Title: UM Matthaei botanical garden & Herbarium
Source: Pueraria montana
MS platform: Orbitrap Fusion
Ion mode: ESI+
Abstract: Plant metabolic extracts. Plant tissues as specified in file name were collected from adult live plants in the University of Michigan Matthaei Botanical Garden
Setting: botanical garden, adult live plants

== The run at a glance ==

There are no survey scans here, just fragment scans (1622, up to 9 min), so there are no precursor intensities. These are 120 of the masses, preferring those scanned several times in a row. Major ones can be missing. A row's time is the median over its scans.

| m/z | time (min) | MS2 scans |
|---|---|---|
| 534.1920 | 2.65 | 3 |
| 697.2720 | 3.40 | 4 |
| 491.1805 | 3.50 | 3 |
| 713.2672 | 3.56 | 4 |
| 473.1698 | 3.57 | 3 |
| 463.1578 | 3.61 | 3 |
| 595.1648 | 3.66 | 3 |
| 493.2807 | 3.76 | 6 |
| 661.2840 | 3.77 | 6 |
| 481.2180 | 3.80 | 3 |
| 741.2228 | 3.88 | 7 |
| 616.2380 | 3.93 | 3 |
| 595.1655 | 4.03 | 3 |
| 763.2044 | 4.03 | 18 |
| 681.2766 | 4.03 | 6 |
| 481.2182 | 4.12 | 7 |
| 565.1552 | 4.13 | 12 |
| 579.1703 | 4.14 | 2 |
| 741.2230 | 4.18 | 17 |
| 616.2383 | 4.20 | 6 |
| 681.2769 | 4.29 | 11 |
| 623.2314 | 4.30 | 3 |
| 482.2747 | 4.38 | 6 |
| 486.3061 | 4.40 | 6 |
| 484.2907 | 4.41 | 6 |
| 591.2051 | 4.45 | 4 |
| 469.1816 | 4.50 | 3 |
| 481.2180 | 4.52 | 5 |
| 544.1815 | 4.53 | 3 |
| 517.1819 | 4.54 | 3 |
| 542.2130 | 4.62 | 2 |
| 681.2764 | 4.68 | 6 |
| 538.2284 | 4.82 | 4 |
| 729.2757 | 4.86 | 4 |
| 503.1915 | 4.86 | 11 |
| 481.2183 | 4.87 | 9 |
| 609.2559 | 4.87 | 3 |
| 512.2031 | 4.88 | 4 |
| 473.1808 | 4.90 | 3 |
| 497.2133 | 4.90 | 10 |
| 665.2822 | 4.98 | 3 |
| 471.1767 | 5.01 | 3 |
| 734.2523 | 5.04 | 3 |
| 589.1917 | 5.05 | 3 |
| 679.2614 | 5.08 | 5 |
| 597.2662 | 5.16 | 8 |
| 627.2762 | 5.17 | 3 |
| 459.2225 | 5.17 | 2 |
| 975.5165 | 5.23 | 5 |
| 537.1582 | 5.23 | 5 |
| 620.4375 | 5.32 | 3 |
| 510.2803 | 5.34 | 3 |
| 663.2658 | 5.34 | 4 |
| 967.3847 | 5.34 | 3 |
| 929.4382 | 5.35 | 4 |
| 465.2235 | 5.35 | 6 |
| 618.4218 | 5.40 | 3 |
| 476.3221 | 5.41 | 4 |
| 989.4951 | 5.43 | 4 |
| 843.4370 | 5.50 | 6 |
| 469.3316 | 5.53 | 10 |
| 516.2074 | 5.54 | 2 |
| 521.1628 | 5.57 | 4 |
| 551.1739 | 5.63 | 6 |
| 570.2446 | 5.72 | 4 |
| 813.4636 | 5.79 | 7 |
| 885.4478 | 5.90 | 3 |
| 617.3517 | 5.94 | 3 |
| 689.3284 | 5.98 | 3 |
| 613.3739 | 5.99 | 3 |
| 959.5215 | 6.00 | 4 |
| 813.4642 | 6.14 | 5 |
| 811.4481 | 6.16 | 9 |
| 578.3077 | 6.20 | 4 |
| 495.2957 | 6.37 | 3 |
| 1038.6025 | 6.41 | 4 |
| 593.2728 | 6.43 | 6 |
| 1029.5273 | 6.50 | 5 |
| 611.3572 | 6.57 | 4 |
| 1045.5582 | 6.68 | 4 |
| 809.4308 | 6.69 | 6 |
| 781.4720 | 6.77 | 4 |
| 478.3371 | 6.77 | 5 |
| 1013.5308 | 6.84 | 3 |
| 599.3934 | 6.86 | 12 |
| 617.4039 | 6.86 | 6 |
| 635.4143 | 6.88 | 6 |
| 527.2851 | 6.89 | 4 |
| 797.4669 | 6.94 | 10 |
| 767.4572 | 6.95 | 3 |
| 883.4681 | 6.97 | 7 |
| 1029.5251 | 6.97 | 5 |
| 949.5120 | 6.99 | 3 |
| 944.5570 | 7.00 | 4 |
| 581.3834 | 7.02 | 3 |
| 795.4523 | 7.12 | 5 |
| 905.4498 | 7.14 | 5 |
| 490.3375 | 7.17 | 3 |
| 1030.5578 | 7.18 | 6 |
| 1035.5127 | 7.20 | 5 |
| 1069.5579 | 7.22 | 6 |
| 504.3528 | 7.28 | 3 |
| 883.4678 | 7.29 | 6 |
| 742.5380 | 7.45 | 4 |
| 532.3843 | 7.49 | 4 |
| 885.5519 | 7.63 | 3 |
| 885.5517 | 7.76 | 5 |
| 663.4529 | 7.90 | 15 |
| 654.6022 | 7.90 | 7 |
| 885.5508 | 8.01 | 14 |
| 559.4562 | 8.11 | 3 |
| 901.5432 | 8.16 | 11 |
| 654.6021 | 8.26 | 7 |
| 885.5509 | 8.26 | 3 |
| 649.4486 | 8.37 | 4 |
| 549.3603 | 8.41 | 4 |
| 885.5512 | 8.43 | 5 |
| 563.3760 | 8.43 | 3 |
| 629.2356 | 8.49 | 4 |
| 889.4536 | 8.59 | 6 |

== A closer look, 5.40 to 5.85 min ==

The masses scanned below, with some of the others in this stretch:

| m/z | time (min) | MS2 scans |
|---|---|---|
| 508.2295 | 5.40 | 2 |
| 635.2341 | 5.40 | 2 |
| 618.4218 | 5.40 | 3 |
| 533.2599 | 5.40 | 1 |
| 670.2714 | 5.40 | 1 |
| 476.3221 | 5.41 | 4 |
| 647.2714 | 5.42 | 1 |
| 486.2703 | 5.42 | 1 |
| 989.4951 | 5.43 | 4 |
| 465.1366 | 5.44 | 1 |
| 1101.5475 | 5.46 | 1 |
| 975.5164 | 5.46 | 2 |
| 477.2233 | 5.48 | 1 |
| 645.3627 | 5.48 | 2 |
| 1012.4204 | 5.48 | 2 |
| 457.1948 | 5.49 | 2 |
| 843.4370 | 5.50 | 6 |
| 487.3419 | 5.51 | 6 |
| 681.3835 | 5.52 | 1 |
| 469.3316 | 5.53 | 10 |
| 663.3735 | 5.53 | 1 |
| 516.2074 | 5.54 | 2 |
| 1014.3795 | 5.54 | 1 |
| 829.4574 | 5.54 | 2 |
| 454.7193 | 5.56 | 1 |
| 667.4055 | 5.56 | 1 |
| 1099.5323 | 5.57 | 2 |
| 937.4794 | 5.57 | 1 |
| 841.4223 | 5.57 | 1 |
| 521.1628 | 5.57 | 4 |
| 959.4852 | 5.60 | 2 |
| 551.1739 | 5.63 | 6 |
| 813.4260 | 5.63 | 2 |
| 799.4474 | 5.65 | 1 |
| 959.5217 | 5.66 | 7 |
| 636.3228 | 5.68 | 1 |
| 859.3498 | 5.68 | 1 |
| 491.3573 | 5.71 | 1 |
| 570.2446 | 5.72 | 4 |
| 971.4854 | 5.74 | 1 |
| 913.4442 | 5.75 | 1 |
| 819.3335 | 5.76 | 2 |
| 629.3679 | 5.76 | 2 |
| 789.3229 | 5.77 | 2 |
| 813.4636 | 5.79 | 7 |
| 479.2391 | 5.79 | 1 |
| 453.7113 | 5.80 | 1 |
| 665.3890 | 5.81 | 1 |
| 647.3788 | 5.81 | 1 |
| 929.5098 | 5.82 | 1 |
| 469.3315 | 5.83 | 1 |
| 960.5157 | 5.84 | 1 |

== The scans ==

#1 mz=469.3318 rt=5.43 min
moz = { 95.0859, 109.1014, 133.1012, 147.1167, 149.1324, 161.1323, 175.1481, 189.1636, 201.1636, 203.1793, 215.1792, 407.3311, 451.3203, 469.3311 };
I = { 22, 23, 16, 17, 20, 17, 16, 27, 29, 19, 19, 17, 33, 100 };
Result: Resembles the [M+H-H2O]+ spectrum of Asiatic Acid (CC1CCC2(C(=O)O)CCC3(C)C(=CCC4C5(C)CC(O)C(O)C(C)(CO)C5CCC43C)C2C1C, m/z 471.3469); the precursor differs by -H2. That gives C30H45O4+. The scaffold is a hypothesis.
Peak formulas, by exact mass:
- 95.0859: C7H11+
- 109.1014: C8H13+
- 133.1012: C10H13+
- 147.1167: C11H15+
- 149.1324: C11H17+
- 161.1323: C12H17+
- 175.1481: C13H19+
- 189.1636: C14H21+
- 201.1636: C15H21+
- 203.1793: C15H23+
- 215.1792: C16H23+
- 407.3311: C29H43O+ loss of CH2O3
- 451.3203: C30H43O3+ loss of H2O
- 469.3311: C30H45O4+ precursor

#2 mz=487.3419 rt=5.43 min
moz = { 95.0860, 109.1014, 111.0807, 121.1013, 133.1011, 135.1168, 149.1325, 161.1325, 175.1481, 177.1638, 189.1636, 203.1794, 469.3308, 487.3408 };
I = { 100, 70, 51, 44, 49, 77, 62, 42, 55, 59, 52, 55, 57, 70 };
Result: The ion is C30H47O5+. Confidence 1.00.
Peak formulas, by exact mass:
- 95.0860: C7H11+
- 109.1014: C8H13+
- 111.0807: C7H11O+
- 121.1013: C9H13+
- 133.1011: C10H13+
- 135.1168: C10H15+
- 149.1325: C11H17+
- 161.1325: C12H17+
- 175.1481: C13H19+
- 177.1638: C13H21+
- 189.1636: C14H21+
- 203.1794: C15H23+
- 469.3308: C30H45O4+ loss of H2O
- 487.3408: C30H47O5+ precursor

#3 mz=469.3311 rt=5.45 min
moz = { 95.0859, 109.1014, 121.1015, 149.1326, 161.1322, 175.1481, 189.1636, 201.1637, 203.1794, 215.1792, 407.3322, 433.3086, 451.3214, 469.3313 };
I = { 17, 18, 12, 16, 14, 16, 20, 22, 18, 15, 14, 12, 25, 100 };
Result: The ion is C30H45O4+. Confidence 1.00.
Peak formulas, by exact mass:
- 95.0859: C7H11+
- 109.1014: C8H13+
- 121.1015: C9H13+
- 149.1326: C11H17+
- 161.1322: C12H17+
- 175.1481: C13H19+
- 189.1636: C14H21+
- 201.1637: C15H21+
- 203.1794: C15H23+
- 215.1792: C16H23+
- 407.3322: C29H43O+ loss of CH2O3
- 433.3086: C30H41O2+ loss of 2 H2O
- 451.3214: C30H43O3+ loss of H2O
- 469.3313: C30H45O4+ precursor

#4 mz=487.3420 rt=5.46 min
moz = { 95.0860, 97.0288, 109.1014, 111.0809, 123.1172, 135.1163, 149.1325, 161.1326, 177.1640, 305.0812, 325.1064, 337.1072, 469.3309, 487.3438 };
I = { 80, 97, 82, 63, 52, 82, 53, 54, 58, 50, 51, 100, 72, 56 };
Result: C30H47O5+; most likely C30H46O5 as [M+H]+. No structure assigned. Confidence 0.72.
Peak formulas, by exact mass:
- 95.0860: C7H11+
- 97.0288: C5H5O2+
- 109.1014: C8H13+
- 111.0809: C7H11O+
- 123.1172: C9H15+
- 135.1163: C10H15+
- 149.1325: C11H17+
- 161.1326: C12H17+
- 177.1640: C13H21+
- 469.3309: C30H45O4+ loss of H2O
- 487.3438: C30H47O5+ precursor

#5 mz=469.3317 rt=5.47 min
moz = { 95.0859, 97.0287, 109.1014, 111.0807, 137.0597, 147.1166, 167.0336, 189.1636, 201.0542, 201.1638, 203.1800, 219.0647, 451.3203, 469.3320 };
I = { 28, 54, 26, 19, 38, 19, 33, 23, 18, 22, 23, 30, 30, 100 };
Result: Elutes with scan 4, and the two masses fit one molecule, C30H46O5, as [M+H]+ there and [M+H-H2O]+ here. That would make the ion C30H45O4+.
Peak formulas, by exact mass:
- 95.0859: C7H11+
- 97.0287: C5H5O2+
- 109.1014: C8H13+
- 111.0807: C7H11O+
- 137.0597: C8H9O2+
- 147.1166: C11H15+
- 167.0336: C8H7O4+
- 189.1636: C14H21+
- 201.0542: C12H9O3+
- 201.1638: C15H21+
- 203.1800: C15H23+
- 219.0647: C12H11O4+
- 451.3203: C30H43O3+ loss of H2O
- 469.3320: C30H45O4+ precursor

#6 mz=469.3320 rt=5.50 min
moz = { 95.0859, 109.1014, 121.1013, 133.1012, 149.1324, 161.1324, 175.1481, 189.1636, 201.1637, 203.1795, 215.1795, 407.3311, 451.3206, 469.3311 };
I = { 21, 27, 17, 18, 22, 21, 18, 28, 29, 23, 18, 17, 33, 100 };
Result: Elutes with scan 4, and together they fit one molecule, C30H46O5, as [M+H]+ there and [M+H-H2O]+ here. That would make the ion C30H45O4+.
Peak formulas, by exact mass:
- 95.0859: C7H11+
- 109.1014: C8H13+
- 121.1013: C9H13+
- 133.1012: C10H13+
- 149.1324: C11H17+
- 161.1324: C12H17+
- 175.1481: C13H19+
- 189.1636: C14H21+
- 201.1637: C15H21+
- 203.1795: C15H23+
- 215.1795: C16H23+
- 407.3311: C29H43O+ loss of CH2O3
- 451.3206: C30H43O3+ loss of H2O
- 469.3311: C30H45O4+ precursor

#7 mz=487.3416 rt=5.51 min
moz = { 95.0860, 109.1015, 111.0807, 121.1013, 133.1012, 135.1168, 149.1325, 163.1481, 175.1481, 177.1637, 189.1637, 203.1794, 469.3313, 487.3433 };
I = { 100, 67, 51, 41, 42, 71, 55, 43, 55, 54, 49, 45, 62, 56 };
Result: Level 3: related to the [M+H]+ ion of Betulonic acid, C=C(C)C1CCC2(C(=O)O)CCC3(C)C(CCC4C5(C)CCC(=O)C(C)(C)C5CCC43C)C12, with +O2 (+31.9898 Da). Formula C30H46O5, [M+H]+. The formula is firmer than the structure.
Peak formulas, by exact mass:
- 95.0860: C7H11+
- 109.1015: C8H13+
- 121.1013: C9H13+
- 133.1012: C10H13+
- 135.1168: C10H15+
- 149.1325: C11H17+
- 163.1481: C12H19+
- 175.1481: C13H19+
- 177.1637: C13H21+
- 189.1637: C14H21+
- 203.1794: C15H23+
- 469.3313: C30H45O4+ loss of H2O
- 487.3433: C30H47O5+ precursor

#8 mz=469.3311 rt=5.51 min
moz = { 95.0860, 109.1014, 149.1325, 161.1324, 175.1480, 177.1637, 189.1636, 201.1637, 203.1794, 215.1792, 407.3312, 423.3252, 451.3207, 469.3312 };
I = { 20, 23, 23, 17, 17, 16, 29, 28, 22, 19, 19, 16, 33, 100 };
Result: Comes out with scan 4, and the two masses fit one molecule, C30H46O5, as [M+H]+ there and [M+H-H2O]+ here. So this ion is probably C30H45O4+.
Peak formulas, by exact mass:
- 95.0860: C7H11+
- 109.1014: C8H13+
- 149.1325: C11H17+
- 161.1324: C12H17+
- 175.1480: C13H19+
- 177.1637: C13H21+
- 189.1636: C14H21+
- 201.1637: C15H21+
- 203.1794: C15H23+
- 215.1792: C16H23+
- 407.3312: C29H43O+ loss of CH2O3
- 423.3252: C29H43O2+ loss of CH2O2
- 451.3207: C30H43O3+ loss of H2O
- 469.3312: C30H45O4+ precursor

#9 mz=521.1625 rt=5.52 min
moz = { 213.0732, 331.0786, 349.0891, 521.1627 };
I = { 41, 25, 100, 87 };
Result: C23H30NaO12+; most likely C23H30O12 as [M+Na]+. No structure assigned. Confidence 0.99. Likely class: Fatty Acyls.
Peak formulas, by exact mass:
- 213.0732: C8H14NaO5+
- 331.0786: C15H16NaO7+ loss of C8H14O5
- 349.0891: C15H18NaO8+ loss of C8H12O4
- 521.1627: C23H30NaO12+ precursor
Structure candidates for C23H30O12 [M+Na]+, most likely first:
- CC(C)CC(CC(=O)O)(OC1OC(COC(=O)C=Cc2ccc(O)cc2)C(O)C(O)C1O)C(=O)O (in silico), p=0.10
- something else, p=0.90

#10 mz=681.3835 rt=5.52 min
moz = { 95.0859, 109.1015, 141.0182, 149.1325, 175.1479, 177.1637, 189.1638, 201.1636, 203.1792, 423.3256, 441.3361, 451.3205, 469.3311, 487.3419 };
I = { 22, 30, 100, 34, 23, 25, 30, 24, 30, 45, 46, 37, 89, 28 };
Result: C36H57O12+; most likely C36H56O12 as [M+H]+. No structure assigned. Confidence 0.80.
Peak formulas, by exact mass:
- 95.0859: C7H11+
- 109.1015: C8H13+
- 141.0182: C6H5O4+
- 149.1325: C11H17+
- 175.1479: C13H19+
- 177.1637: C13H21+
- 189.1638: C14H21+
- 201.1636: C15H21+
- 203.1792: C15H23+
- 423.3256: C29H43O2+
- 441.3361: C29H45O3+
- 451.3205: C30H43O3+
- 469.3311: C30H45O4+
- 487.3419: C30H47O5+ loss of C6H10O7

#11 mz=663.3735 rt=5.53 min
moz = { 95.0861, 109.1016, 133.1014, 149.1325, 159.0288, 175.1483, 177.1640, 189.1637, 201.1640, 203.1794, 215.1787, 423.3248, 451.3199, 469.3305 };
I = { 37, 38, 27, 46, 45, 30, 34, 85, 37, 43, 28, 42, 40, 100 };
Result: Comes out with scan 10, and the two masses fit one molecule, C36H56O12, as [M+H]+ there and [M+H-H2O]+ here. The ion is then C36H55O11+.
Peak formulas, by exact mass:
- 95.0861: C7H11+
- 109.1016: C8H13+
- 133.1014: C10H13+
- 149.1325: C11H17+
- 159.0288: C6H7O5+
- 175.1483: C13H19+
- 177.1640: C13H21+
- 189.1637: C14H21+
- 201.1640: C15H21+
- 203.1794: C15H23+
- 215.1787: C16H23+
- 423.3248: C29H43O2+
- 451.3199: C30H43O3+
- 469.3305: C30H45O4+ loss of C6H10O7
Structure candidates for C36H54O11 [M+H]+, most likely first:
- CC1(C)CCC2(C(=O)O)C(O)CC3(C)C(=CCC4C5(C)CCC(OC6OC(C(=O)O)C(O)C(O)C6O)C(C)(C=O)C5CCC43C)C2C1, p=0.07
- CC1(C)CCC2(C(=O)O)CCC3(C)C(=CCC4C5(C)CC(O)C(OC6OC(C(=O)O)C(O)C(O)C6O)C(C)(C=O)C5CCC43C)C2C1, p=0.05
- something else, p=0.88

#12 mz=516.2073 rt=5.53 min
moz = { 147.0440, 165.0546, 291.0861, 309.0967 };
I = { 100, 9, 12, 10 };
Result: Appears at about the same time as scan 9, and the two masses fit one molecule, C23H30O12, as [M+Na]+ there and [M+NH4]+ here. That would make the ion C23H34NO12+.
Peak formulas, by exact mass:
- 147.0440: C9H7O2+
- 165.0546: C9H9O3+
- 291.0861: C15H15O6+
- 309.0967: C15H17O7+

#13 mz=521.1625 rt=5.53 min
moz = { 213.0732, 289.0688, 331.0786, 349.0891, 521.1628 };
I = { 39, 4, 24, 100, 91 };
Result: C23H30NaO12+; most likely C23H30O12 as [M+Na]+. No structure assigned. Confidence 0.99. Likely class: Fatty Acyls.
Peak formulas, by exact mass:
- 213.0732: C8H14NaO5+
- 289.0688: C13H14NaO6+
- 331.0786: C15H16NaO7+ loss of C8H14O5
- 349.0891: C15H18NaO8+ loss of C8H12O4
- 521.1628: C23H30NaO12+ precursor
Structure candidates for C23H30O12 [M+Na]+, most likely first:
- CC(C)CC(CC(=O)O)(OC1OC(COC(=O)C=Cc2ccc(O)cc2)C(O)C(O)C1O)C(=O)O (in silico), p=0.10
- something else, p=0.90

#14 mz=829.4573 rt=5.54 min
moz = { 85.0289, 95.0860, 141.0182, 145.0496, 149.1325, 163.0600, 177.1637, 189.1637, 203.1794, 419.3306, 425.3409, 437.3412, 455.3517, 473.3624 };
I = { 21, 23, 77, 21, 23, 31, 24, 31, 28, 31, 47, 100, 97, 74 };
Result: Tentatively CC1(CO)CC2C3=CCC4C5(C)CCC(OC6OC(C(=O)O)C(O)C(O)C6OC6OC(CO)C(O)C(O)C6O)C(C)(CO)C5CCC4(C)C3(C)CCC2(C)C(O)C1O or a related isomer (C42H68O16, [M+H]+). Confidence 0.51.
Peak formulas, by exact mass:
- 85.0289: C4H5O2+
- 95.0860: C7H11+
- 141.0182: C6H5O4+
- 145.0496: C6H9O4+
- 149.1325: C11H17+
- 163.0600: C6H11O5+
- 177.1637: C13H21+
- 189.1637: C14H21+
- 203.1794: C15H23+
- 419.3306: C30H43O+
- 425.3409: C29H45O2+
- 437.3412: C30H45O2+
- 455.3517: C30H47O3+
- 473.3624: C30H49O4+

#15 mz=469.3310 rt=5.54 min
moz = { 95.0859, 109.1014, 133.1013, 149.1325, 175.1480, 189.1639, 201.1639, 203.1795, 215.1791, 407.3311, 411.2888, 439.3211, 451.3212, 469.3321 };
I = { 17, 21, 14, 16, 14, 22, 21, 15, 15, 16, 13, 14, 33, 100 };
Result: Comes out with scan 4, and together they fit one molecule, C30H46O5, as [M+H]+ there and [M+H-H2O]+ here. That would make the ion C30H45O4+.
Peak formulas, by exact mass:
- 95.0859: C7H11+
- 109.1014: C8H13+
- 133.1013: C10H13+
- 149.1325: C11H17+
- 175.1480: C13H19+
- 189.1639: C14H21+
- 201.1639: C15H21+
- 203.1795: C15H23+
- 215.1791: C16H23+
- 407.3311: C29H43O+ loss of CH2O3
- 411.2888: C27H39O3+ loss of C3H6O
- 439.3211: C29H43O3+ loss of CH2O
- 451.3212: C30H43O3+ loss of H2O
- 469.3321: C30H45O4+ precursor

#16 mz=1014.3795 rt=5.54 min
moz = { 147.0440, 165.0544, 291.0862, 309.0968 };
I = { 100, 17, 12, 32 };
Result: Tentative composition C46H64NO24+. This scan alone may not settle the call. Confidence 0.88.
Peak formulas, by exact mass:
- 147.0440: C9H7O2+
- 165.0544: C9H9O3+
- 291.0862: C15H15O6+
- 309.0968: C15H17O7+

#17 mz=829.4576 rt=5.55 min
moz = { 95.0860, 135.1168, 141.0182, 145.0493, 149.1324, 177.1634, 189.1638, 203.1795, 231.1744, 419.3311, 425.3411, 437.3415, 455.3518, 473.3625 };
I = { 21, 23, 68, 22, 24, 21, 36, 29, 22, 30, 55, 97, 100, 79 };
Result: Tentatively CC1(CO)CC2C3=CCC4C5(C)CCC(OC6OC(C(=O)O)C(O)C(O)C6OC6OC(CO)C(O)C(O)C6O)C(C)(CO)C5CCC4(C)C3(C)CCC2(C)C(O)C1O or a related isomer (C42H68O16, [M+H]+). Confidence 0.51.
Peak formulas, by exact mass:
- 95.0860: C7H11+
- 135.1168: C10H15+
- 141.0182: C6H5O4+
- 145.0493: C6H9O4+
- 149.1324: C11H17+
- 177.1634: C13H21+
- 189.1638: C14H21+
- 203.1795: C15H23+
- 231.1744: C16H23O+
- 419.3311: C30H43O+
- 425.3411: C29H45O2+
- 437.3415: C30H45O2+
- 455.3518: C30H47O3+
- 473.3625: C30H49O4+

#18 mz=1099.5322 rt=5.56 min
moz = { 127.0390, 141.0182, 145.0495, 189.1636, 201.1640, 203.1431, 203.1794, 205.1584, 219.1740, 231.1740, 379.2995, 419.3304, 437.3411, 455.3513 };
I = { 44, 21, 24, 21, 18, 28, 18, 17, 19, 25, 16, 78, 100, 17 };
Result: The ion is C54H83O23+. Confidence 0.93.
Peak formulas, by exact mass:
- 127.0390: C6H7O3+
- 141.0182: C6H5O4+
- 145.0495: C6H9O4+
- 189.1636: C14H21+
- 201.1640: C15H21+
- 203.1431: C14H19O+
- 203.1794: C15H23+
- 205.1584: C14H21O+
- 219.1740: C15H23O+
- 231.1740: C16H23O+
- 379.2995: C27H39O+
- 419.3304: C30H43O+
- 437.3411: C30H45O2+
- 455.3513: C30H47O3+

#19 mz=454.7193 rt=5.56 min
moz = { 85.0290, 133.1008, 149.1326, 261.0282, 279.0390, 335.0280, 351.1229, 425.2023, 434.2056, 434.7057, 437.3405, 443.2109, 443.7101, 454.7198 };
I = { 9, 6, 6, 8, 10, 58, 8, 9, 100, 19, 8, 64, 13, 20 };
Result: By mass alone: 149.1326 C11H17+, 133.1008 C10H13+, 85.0290 C4H5O2+.

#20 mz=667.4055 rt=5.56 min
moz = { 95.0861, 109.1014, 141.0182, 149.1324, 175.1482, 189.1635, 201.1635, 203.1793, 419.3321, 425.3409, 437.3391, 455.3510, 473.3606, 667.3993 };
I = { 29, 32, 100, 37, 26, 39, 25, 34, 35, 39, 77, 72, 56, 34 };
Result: Tentative composition C36H59O11+. Confidence 0.77.
Peak formulas, by exact mass:
- 95.0861: C7H11+
- 109.1014: C8H13+
- 141.0182: C6H5O4+
- 149.1324: C11H17+
- 175.1482: C13H19+
- 189.1635: C14H21+
- 201.1635: C15H21+
- 203.1793: C15H23+
- 425.3409: C29H45O2+
- 455.3510: C30H47O3+
- 473.3606: C30H49O4+ loss of C6H10O7
- 667.3993: C36H59O11+ precursor

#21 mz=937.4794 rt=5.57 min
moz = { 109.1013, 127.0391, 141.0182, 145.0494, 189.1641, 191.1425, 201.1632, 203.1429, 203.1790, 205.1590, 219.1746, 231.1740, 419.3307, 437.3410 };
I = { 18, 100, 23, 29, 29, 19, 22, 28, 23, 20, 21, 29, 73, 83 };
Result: Tentative composition C48H73O18+. Confidence 0.81.
Peak formulas, by exact mass:
- 109.1013: C8H13+
- 127.0391: C6H7O3+
- 141.0182: C6H5O4+
- 145.0494: C6H9O4+
- 189.1641: C14H21+
- 191.1425: C13H19O+
- 201.1632: C15H21+
- 203.1429: C14H19O+
- 203.1790: C15H23+
- 205.1590: C14H21O+
- 219.1746: C15H23O+
- 231.1740: C16H23O+
- 419.3307: C30H43O+
- 437.3410: C30H45O2+

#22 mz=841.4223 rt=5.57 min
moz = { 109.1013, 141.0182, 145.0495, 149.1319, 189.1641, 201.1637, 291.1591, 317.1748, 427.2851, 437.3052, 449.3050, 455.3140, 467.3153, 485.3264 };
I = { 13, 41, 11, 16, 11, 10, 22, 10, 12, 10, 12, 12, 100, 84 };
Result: Tentative composition C42H65O17+. Confidence 0.70.
Peak formulas, by exact mass:
- 109.1013: C8H13+
- 141.0182: C6H5O4+
- 145.0495: C6H9O4+
- 149.1319: C11H17+
- 189.1641: C14H21+
- 201.1637: C15H21+
- 291.1591: C17H23O4+
- 317.1748: C19H25O4+
- 427.2851: C27H39O4+
- 437.3052: C29H41O3+
- 449.3050: C30H41O3+
- 455.3140: C29H43O4+
- 467.3153: C30H43O4+
- 485.3264: C30H45O5+

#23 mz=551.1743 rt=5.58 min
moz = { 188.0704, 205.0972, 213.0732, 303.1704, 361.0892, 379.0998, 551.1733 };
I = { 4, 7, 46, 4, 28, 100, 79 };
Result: C24H32NaO13+; most likely C24H32O13 as [M+Na]+. No structure assigned. Confidence 0.99.
Peak formulas, by exact mass:
- 213.0732: C8H14NaO5+
- 361.0892: C16H18NaO8+ loss of C8H14O5
- 379.0998: C16H20NaO9+ loss of C8H12O4
- 551.1733: C24H32NaO13+ precursor

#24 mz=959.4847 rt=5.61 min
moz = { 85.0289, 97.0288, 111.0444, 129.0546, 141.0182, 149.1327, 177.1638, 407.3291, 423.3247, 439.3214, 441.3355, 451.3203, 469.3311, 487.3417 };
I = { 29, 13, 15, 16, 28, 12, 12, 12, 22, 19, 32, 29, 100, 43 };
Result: C47H75O20+; most likely C47H74O20 as [M+H]+. No structure assigned. Confidence 0.95.
Peak formulas, by exact mass:
- 85.0289: C4H5O2+
- 97.0288: C5H5O2+
- 111.0444: C6H7O2+
- 129.0546: C6H9O3+
- 141.0182: C6H5O4+
- 149.1327: C11H17+
- 177.1638: C13H21+
- 407.3291: C29H43O+
- 423.3247: C29H43O2+
- 439.3214: C29H43O3+
- 441.3355: C29H45O3+
- 451.3203: C30H43O3+
- 469.3311: C30H45O4+
- 487.3417: C30H47O5+

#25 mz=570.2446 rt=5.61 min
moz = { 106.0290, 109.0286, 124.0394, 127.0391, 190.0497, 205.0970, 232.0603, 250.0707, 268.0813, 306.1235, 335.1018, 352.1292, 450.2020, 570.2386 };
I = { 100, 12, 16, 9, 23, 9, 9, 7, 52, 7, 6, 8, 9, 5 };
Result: Tentative composition C29H36N3O9+. Confidence 0.51.
Peak formulas, by exact mass:
- 106.0290: C6H4NO+
- 109.0286: C6H5O2+
- 124.0394: C6H6NO2+
- 127.0391: C6H7O3+
- 190.0497: C10H8NO3+
- 205.0970: C11H13N2O2+
- 232.0603: C12H10NO4+
- 250.0707: C12H12NO5+
- 268.0813: C12H14NO6+
- 306.1235: C18H16N3O2+
- 335.1018: C19H15N2O4+
- 352.1292: C19H18N3O4+
- 450.2020: C25H28N3O5+ loss of C4H8O4
- 570.2386: C29H36N3O9+ precursor

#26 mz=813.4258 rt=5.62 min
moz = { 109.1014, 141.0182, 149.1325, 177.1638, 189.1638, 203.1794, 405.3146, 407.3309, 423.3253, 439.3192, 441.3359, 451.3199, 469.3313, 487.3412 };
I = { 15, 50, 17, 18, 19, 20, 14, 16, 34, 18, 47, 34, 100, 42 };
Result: C41H65O16+; most likely C41H64O16 as [M+H]+. No structure assigned. Confidence 0.95.
Peak formulas, by exact mass:
- 109.1014: C8H13+
- 141.0182: C6H5O4+
- 149.1325: C11H17+
- 177.1638: C13H21+
- 189.1638: C14H21+
- 203.1794: C15H23+
- 405.3146: C29H41O+
- 407.3309: C29H43O+
- 423.3253: C29H43O2+
- 439.3192: C29H43O3+
- 441.3359: C29H45O3+
- 451.3199: C30H43O3+
- 469.3313: C30H45O4+
- 487.3412: C30H47O5+

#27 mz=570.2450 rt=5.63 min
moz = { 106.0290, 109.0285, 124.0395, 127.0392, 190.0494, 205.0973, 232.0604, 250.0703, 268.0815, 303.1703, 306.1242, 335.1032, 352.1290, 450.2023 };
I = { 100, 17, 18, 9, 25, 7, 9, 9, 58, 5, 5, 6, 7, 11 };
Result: Tentative composition C29H36N3O9+. Confidence 0.51.
Peak formulas, by exact mass:
- 106.0290: C6H4NO+
- 109.0285: C6H5O2+
- 124.0395: C6H6NO2+
- 127.0392: C6H7O3+
- 190.0494: C10H8NO3+
- 205.0973: C11H13N2O2+
- 232.0604: C12H10NO4+
- 250.0703: C12H12NO5+
- 268.0815: C12H14NO6+
- 303.1703: C17H23N2O3+
- 306.1242: C18H16N3O2+
- 335.1032: C19H15N2O4+
- 352.1290: C19H18N3O4+
- 450.2023: C25H28N3O5+ loss of C4H8O4

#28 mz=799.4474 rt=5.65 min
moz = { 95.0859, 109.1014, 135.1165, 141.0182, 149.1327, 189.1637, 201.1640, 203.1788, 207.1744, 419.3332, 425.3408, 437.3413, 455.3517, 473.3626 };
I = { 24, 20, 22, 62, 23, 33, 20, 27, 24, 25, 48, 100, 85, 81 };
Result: C41H67O15+; most likely C41H66O15 as [M+H]+. No structure assigned. Confidence 0.78.
Peak formulas, by exact mass:
- 95.0859: C7H11+
- 109.1014: C8H13+
- 135.1165: C10H15+
- 141.0182: C6H5O4+
- 149.1327: C11H17+
- 189.1637: C14H21+
- 201.1640: C15H21+
- 203.1788: C15H23+
- 207.1744: C14H23O+
- 425.3408: C29H45O2+
- 437.3413: C30H45O2+
- 455.3517: C30H47O3+
- 473.3626: C30H49O4+

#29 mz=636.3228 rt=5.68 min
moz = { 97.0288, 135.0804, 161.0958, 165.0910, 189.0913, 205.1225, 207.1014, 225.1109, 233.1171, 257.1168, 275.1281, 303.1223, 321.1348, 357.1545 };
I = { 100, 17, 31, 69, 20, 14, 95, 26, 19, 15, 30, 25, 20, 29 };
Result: Tentative composition C29H50NO14+. This scan alone may not settle the call. Confidence 0.65.
Peak formulas, by exact mass:
- 97.0288: C5H5O2+
- 135.0804: C9H11O+
- 161.0958: C11H13O+
- 165.0910: C10H13O2+
- 189.0913: C12H13O2+
- 205.1225: C13H17O2+
- 207.1014: C12H15O3+
- 233.1171: C14H17O3+
- 257.1168: C16H17O3+
- 275.1281: C16H19O4+
- 303.1223: C17H19O5+
- 321.1348: C17H21O6+
- 357.1545: C17H25O8+

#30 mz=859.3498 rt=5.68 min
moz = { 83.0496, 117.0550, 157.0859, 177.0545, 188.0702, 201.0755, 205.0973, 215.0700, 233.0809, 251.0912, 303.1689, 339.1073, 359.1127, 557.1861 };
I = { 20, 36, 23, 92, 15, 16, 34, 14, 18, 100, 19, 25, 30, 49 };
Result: By mass alone: 157.0859 C8H13O3+, 117.0550 C5H9O3+, 83.0496 C5H7O+.

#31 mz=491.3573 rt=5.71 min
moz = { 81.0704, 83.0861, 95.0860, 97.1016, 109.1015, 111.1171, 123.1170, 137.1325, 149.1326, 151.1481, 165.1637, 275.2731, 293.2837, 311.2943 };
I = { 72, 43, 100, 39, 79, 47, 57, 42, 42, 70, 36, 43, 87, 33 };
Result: Precursor loses C6H12O6 to 311.2943. Tentative formulas, best first: C26H51O8+ 0.75. The first would be C26H50O8 as [M+H]+. Assuming C26H51O8+: assigned ions: 311.2943 C20H39O2+, 293.2837 C20H37O+, 165.1637 C12H21+, 151.1481 C11H19+, 149.1326 C11H17+, 137.1325 C10H17+, 123.1170 C9H15+, 111.1171 C8H15+, 109.1015 C8H13+, 97.1016 C7H13+, 95.0860 C7H11+, 83.0861 C6H11+, 81.0704 C6H9+.

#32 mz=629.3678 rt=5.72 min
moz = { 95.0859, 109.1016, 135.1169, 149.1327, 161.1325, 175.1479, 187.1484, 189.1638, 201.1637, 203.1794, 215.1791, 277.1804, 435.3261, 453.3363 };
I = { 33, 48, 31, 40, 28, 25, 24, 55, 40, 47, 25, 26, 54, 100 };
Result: The ion is C36H53O9+. Confidence 0.97.
Peak formulas, by exact mass:
- 95.0859: C7H11+
- 109.1016: C8H13+
- 135.1169: C10H15+
- 149.1327: C11H17+
- 161.1325: C12H17+
- 175.1479: C13H19+
- 187.1484: C14H19+
- 189.1638: C14H21+
- 201.1637: C15H21+
- 203.1794: C15H23+
- 215.1791: C16H23+
- 277.1804: C17H25O3+
- 435.3261: C30H43O2+ loss of C6H10O7
- 453.3363: C30H45O3+ loss of C6H8O6

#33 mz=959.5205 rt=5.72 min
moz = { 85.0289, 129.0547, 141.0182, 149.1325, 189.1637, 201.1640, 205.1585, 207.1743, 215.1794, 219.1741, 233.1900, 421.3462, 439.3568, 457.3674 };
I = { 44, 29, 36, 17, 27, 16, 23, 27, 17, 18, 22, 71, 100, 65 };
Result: C48H79O19+; most likely C48H78O19 as [M+H]+. No structure assigned. Confidence 0.99.
Peak formulas, by exact mass:
- 85.0289: C4H5O2+
- 129.0547: C6H9O3+
- 141.0182: C6H5O4+
- 149.1325: C11H17+
- 189.1637: C14H21+
- 201.1640: C15H21+
- 205.1585: C14H21O+
- 207.1743: C14H23O+
- 215.1794: C16H23+
- 219.1741: C15H23O+
- 233.1900: C16H25O+
- 421.3462: C30H45O+
- 439.3568: C30H47O2+
- 457.3674: C30H49O3+
Structure candidates for C48H78O19 [M+H]+, most likely first:
- CC1OC(OC2C(OC3C(OC4CCC5(C)C(CCC6(C)C5CC=C5C7CC(C)(CO)CC(O)C7(C)CCC56C)C4(C)CO)OC(C(=O)O)C(O)C3O)OC(CO)C(O)C2O)C(O)C(O)C1O, p=0.20
- soyasaponin A3, CC1OC(OC2C(OC3C(OC4CCC5(C)C(CCC6(C)C5CC=C5C7CC(C)(C)C(O)C(O)C7(C)CCC56C)C4(C)CO)OC(C(=O)O)C(O)C3O)OC(CO)C(O)C2O)C(O)C(O)C1O, p=0.10
- something else, p=0.70

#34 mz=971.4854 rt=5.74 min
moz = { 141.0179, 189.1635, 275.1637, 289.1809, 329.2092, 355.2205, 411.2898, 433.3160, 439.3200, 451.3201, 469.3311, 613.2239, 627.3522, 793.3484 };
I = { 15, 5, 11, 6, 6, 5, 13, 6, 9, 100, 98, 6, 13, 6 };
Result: Tentatively CC1OC(OC2C(OC3C(OC4CCC5(C)C(CCC6(C)C5CC=C5C7CC(C)(C(=O)O)CC(=O)C7(C)CCC56C)C4(C)CO)OC(C(=O)O)C(O)C3O)OC(CO)C(O)C2O)C(O)C(O)C1O or a related isomer (C48H74O20, [M+H]+). Confidence 0.51.
Peak formulas, by exact mass:
- 141.0179: C6H5O4+
- 189.1635: C14H21+
- 275.1637: C17H23O3+
- 289.1809: C18H25O3+
- 411.2898: C27H39O3+
- 433.3160: C23H45O7+
- 439.3200: C29H43O3+
- 451.3201: C30H43O3+
- 469.3311: C30H45O4+
- 627.3522: C36H51O9+
- 793.3484: C36H57O19+ loss of C12H18O

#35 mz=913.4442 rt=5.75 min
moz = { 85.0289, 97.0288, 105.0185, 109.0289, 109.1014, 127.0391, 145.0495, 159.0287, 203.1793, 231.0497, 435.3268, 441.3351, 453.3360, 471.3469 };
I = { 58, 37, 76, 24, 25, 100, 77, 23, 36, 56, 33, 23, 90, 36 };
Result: The ion is C45H69O19+. Confidence 0.99.
Peak formulas, by exact mass:
- 85.0289: C4H5O2+
- 97.0288: C5H5O2+
- 105.0185: C3H5O4+
- 109.0289: C6H5O2+
- 109.1014: C8H13+
- 127.0391: C6H7O3+
- 145.0495: C6H9O4+
- 159.0287: C6H7O5+
- 203.1793: C15H23+
- 231.0497: C9H11O7+
- 435.3268: C30H43O2+
- 441.3351: C29H45O3+
- 453.3360: C30H45O3+
- 471.3469: C30H47O4+

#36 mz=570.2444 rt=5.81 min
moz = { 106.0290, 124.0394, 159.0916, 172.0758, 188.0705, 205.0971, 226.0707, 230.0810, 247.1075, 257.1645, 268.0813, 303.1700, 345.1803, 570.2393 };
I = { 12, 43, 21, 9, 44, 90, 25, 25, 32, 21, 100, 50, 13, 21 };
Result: Tentative formulas, best first: C29H36N3O9+ 0.58. The first would be C29H35N3O9 as [M+H]+. Assuming C29H36N3O9+: assigned product ions: 345.1803 C19H25N2O4+, 303.1700 C17H23N2O3+, 268.0813 C12H14NO6+, 257.1645 C16H21N2O+, 247.1075 C13H15N2O3+, 230.0810 C13H12NO3+, 226.0707 C10H12NO5+, 205.0971 C11H13N2O2+, 188.0705 C11H10NO2+, 172.0758 C11H10NO+, 159.0916 C10H11N2+, 124.0394 C6H6NO2+, 106.0290 C6H4NO+.

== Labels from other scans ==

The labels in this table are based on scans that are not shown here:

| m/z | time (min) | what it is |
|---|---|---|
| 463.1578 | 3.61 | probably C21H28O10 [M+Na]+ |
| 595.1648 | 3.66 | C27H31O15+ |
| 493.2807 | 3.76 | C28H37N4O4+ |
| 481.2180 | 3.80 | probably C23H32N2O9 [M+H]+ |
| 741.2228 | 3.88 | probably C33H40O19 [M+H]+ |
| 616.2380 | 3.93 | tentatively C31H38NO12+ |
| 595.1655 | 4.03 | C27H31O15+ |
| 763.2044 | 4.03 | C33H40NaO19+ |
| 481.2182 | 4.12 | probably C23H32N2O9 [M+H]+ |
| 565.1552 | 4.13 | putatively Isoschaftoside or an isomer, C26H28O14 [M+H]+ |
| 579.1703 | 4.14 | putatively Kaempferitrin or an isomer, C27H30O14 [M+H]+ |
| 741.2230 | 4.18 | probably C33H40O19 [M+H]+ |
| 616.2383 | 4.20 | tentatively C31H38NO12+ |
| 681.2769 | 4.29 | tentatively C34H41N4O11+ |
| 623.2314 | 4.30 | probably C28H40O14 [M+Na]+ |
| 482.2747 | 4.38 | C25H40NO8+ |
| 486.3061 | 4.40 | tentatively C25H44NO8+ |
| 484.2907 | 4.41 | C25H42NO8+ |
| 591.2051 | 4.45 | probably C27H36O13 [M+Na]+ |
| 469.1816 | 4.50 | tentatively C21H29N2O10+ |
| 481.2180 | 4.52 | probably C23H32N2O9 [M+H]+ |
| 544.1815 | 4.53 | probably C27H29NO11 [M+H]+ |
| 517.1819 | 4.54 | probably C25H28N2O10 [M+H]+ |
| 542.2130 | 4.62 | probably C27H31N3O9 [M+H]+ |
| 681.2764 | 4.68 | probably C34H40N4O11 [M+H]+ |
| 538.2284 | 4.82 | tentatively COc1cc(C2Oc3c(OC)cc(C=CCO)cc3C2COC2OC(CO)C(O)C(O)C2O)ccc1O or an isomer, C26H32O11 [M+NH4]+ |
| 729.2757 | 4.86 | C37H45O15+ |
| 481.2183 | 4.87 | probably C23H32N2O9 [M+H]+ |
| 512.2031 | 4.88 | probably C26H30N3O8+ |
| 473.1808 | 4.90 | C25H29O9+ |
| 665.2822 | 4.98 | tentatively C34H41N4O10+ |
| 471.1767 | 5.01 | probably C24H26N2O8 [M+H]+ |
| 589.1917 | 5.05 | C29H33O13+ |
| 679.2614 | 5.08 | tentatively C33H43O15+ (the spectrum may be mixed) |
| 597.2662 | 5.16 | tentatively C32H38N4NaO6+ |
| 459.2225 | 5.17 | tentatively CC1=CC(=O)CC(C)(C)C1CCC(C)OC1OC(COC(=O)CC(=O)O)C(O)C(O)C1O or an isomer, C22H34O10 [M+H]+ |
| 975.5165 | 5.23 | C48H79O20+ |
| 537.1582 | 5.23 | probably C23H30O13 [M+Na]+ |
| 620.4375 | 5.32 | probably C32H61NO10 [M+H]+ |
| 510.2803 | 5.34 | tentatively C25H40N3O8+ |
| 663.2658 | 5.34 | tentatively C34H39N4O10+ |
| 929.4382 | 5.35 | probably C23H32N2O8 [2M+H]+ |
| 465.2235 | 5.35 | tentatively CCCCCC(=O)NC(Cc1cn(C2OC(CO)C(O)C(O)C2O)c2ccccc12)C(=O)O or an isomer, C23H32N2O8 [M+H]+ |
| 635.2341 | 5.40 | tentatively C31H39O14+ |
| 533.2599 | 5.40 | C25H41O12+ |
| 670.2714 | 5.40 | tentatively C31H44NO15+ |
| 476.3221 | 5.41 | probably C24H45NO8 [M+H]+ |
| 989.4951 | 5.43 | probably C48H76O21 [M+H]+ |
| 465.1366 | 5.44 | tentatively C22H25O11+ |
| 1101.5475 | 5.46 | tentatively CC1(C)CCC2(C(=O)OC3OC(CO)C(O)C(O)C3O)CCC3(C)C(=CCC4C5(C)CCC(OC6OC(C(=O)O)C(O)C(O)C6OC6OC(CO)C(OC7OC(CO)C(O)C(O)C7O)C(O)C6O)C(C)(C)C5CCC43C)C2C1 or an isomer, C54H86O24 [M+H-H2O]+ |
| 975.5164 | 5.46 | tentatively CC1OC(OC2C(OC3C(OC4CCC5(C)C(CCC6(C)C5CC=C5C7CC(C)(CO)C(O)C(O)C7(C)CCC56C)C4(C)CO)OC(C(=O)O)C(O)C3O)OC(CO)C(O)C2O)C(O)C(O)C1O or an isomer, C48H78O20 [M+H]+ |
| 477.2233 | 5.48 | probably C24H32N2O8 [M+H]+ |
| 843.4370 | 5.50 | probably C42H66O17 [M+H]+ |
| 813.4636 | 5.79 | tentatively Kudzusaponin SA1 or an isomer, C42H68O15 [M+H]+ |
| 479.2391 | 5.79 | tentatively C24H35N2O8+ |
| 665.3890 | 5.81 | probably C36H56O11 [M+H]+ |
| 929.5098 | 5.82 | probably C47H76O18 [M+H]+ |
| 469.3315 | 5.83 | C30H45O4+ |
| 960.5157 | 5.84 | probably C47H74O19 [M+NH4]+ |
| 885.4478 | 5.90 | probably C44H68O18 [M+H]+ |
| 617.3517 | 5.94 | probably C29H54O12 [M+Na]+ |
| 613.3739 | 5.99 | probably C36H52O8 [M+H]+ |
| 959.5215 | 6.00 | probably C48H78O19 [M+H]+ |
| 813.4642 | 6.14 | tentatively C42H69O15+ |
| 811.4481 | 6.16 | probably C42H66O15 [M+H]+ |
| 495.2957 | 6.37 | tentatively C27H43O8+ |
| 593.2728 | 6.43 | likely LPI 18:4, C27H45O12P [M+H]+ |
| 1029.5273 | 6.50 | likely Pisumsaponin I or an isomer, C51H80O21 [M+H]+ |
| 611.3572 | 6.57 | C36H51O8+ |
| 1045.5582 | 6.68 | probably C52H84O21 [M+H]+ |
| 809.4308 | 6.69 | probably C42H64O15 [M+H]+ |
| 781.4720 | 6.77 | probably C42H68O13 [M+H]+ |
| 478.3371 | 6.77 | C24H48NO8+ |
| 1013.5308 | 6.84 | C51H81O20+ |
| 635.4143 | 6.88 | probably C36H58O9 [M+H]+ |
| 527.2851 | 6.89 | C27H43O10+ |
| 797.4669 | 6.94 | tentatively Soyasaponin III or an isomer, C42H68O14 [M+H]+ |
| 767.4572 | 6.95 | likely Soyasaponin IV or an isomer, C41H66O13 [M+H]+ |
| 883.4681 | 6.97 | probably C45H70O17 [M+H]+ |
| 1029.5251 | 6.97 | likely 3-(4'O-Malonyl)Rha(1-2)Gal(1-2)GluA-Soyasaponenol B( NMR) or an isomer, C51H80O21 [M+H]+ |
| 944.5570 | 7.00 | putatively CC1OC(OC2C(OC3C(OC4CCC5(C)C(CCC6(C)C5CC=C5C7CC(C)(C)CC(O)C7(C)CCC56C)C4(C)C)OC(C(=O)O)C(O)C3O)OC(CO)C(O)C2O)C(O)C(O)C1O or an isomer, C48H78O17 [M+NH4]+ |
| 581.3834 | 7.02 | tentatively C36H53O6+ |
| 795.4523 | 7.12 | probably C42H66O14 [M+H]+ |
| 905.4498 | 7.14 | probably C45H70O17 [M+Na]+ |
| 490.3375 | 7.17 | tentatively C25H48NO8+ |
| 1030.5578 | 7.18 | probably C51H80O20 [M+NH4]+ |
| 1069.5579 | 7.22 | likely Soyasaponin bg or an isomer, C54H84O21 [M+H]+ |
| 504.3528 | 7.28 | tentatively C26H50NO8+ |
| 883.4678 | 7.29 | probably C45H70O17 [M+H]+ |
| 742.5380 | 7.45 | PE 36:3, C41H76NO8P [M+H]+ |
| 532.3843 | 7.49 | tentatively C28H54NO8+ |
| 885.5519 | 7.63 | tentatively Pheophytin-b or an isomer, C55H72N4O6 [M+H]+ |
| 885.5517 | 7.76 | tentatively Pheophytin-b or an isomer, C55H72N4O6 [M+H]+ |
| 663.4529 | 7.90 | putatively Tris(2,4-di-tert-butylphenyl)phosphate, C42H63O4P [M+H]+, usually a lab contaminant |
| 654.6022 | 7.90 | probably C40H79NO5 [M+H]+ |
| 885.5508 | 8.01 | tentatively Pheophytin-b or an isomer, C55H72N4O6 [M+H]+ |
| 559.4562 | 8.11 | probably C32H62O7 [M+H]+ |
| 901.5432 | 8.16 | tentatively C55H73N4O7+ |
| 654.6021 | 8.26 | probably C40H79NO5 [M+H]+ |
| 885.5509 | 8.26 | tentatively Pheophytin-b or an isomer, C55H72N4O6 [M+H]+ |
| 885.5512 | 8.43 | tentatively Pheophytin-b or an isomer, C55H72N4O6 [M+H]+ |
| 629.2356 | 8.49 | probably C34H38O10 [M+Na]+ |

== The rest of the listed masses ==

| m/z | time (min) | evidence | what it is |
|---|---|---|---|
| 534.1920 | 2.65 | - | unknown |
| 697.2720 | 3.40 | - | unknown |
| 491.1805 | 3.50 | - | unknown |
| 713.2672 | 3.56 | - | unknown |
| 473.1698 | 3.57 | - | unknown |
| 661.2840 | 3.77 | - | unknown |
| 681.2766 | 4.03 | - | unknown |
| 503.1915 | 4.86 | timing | probably [M+H-H2O]+ of the molecule that gives 538.2284 (C26H32O11) |
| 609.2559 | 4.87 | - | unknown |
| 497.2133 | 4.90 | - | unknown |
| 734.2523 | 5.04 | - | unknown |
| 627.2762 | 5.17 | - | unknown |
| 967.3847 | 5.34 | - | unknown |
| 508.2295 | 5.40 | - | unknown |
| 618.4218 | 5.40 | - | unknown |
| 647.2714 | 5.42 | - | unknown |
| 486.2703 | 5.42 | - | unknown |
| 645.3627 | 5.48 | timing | probably [M+H-2H2O]+ of the molecule that gives 681.3835 (C36H56O12) |
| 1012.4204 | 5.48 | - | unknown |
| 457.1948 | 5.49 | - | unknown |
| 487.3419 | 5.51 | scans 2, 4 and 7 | probably C30H46O5 [M+H]+ |
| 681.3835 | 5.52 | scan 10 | probably C36H56O12 [M+H]+ |
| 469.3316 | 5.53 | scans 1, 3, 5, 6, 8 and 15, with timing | probably [M+H-H2O]+ of the molecule that gives 487.3419 (C30H46O5) |
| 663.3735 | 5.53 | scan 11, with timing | probably [M+H-H2O]+ of the molecule that gives 681.3835 (C36H56O12) |
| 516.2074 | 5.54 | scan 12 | probably C23H30O12 [M+NH4]+ |
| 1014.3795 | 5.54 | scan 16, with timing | probably [2M+NH4]+ of the molecule that gives 516.2074 (C23H30O12) |
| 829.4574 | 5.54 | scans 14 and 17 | tentatively CC1(CO)CC2C3=CCC4C5(C)CCC(OC6OC(C(=O)O)C(O)C(O)C6OC6OC(CO)C(O)C(O)C6O)C(C)(CO)C5CCC4(C)C3(C)CCC2(C)C(O)C1O or an isomer, C42H68O16 [M+H]+ |
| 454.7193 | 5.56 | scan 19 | unknown |
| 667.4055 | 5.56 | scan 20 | tentatively C36H59O11+ |
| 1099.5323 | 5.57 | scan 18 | C54H83O23+ |
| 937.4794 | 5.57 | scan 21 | tentatively C48H73O18+ |
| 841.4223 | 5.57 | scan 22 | tentatively C42H65O17+ |
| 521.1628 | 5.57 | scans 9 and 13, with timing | probably [M+Na]+ of the molecule that gives 516.2074 (C23H30O12) |
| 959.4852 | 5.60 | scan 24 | probably C47H74O20 [M+H]+ |
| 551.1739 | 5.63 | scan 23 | probably C24H32O13 [M+Na]+ |
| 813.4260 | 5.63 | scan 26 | probably C41H64O16 [M+H]+ |
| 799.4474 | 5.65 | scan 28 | probably C41H66O15 [M+H]+ |
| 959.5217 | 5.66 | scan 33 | probably C48H78O19 [M+H]+ |
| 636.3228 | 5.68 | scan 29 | tentatively C29H50NO14+ |
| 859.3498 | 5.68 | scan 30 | unknown |
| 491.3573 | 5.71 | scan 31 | unknown |
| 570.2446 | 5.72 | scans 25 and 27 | tentatively C29H36N3O9+ |
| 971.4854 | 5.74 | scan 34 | tentatively CC1OC(OC2C(OC3C(OC4CCC5(C)C(CCC6(C)C5CC=C5C7CC(C)(C(=O)O)CC(=O)C7(C)CCC56C)C4(C)CO)OC(C(=O)O)C(O)C3O)OC(CO)C(O)C2O)C(O)C(O)C1O or an isomer, C48H74O20 [M+H]+ |
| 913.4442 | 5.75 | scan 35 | C45H69O19+ |
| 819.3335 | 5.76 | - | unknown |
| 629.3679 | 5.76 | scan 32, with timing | probably [M+H-2H2O]+ of the molecule that gives 665.3890 (C36H56O11) |
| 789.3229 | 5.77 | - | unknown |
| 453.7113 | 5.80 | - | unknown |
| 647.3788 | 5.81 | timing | probably [M+H-H2O]+ of the molecule that gives 665.3890 (C36H56O11) |
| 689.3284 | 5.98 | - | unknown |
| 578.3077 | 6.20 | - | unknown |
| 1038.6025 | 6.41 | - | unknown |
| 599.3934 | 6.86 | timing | probably [M+H-2H2O]+ of the molecule that gives 635.4143 (C36H58O9) |
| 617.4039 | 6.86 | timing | probably [M+H-H2O]+ of the molecule that gives 635.4143 (C36H58O9) |
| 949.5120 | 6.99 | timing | probably [M+Na]+ of the molecule that gives 944.5570 (C48H78O17) |
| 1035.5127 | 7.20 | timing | probably [M+Na]+ of the molecule that gives 1030.5578 (C51H80O20) |
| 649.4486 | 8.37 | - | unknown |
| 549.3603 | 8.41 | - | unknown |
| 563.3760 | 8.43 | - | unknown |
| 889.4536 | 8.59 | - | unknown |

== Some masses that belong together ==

- At 4.82 min, 2 masses probably come from one molecule, tentatively COc1cc(C2Oc3c(OC)cc(C=CCO)cc3C2COC2OC(CO)C(O)C(O)C2O)ccc1O or an isomer (C26H32O11): 538.2284 [M+NH4]+ and 503.1915 [M+H-H2O]+.
- At 5.51 min, 2 masses probably come from one molecule, C30H46O5: 487.3419 [M+H]+ and 469.3316 [M+H-H2O]+.
- At 5.52 min, 3 masses probably come from one molecule, C36H56O12: 681.3835 [M+H]+, 663.3735 [M+H-H2O]+ and 645.3627 [M+H-2H2O]+.
- At 5.54 min, 3 masses probably come from one molecule, C23H30O12: 516.2074 [M+NH4]+, 521.1628 [M+Na]+ and 1014.3795 [2M+NH4]+.
- At 5.81 min, 3 masses probably come from one molecule, C36H56O11: 665.3890 [M+H]+, 647.3788 [M+H-H2O]+ and 629.3679 [M+H-2H2O]+.
- At 6.88 min, 3 masses probably come from one molecule, C36H58O9: 635.4143 [M+H]+, 617.4039 [M+H-H2O]+ and 599.3934 [M+H-2H2O]+.
- At 7.00 min, 2 masses probably come from one molecule, putatively CC1OC(OC2C(OC3C(OC4CCC5(C)C(CCC6(C)C5CC=C5C7CC(C)(C)CC(O)C7(C)CCC56C)C4(C)C)OC(C(=O)O)C(O)C3O)OC(CO)C(O)C2O)C(O)C(O)C1O or an isomer (C48H78O17): 944.5570 [M+NH4]+ and 949.5120 [M+Na]+.
- At 7.18 min, 2 masses probably come from one molecule, C51H80O20: 1030.5578 [M+NH4]+ and 1035.5127 [M+Na]+.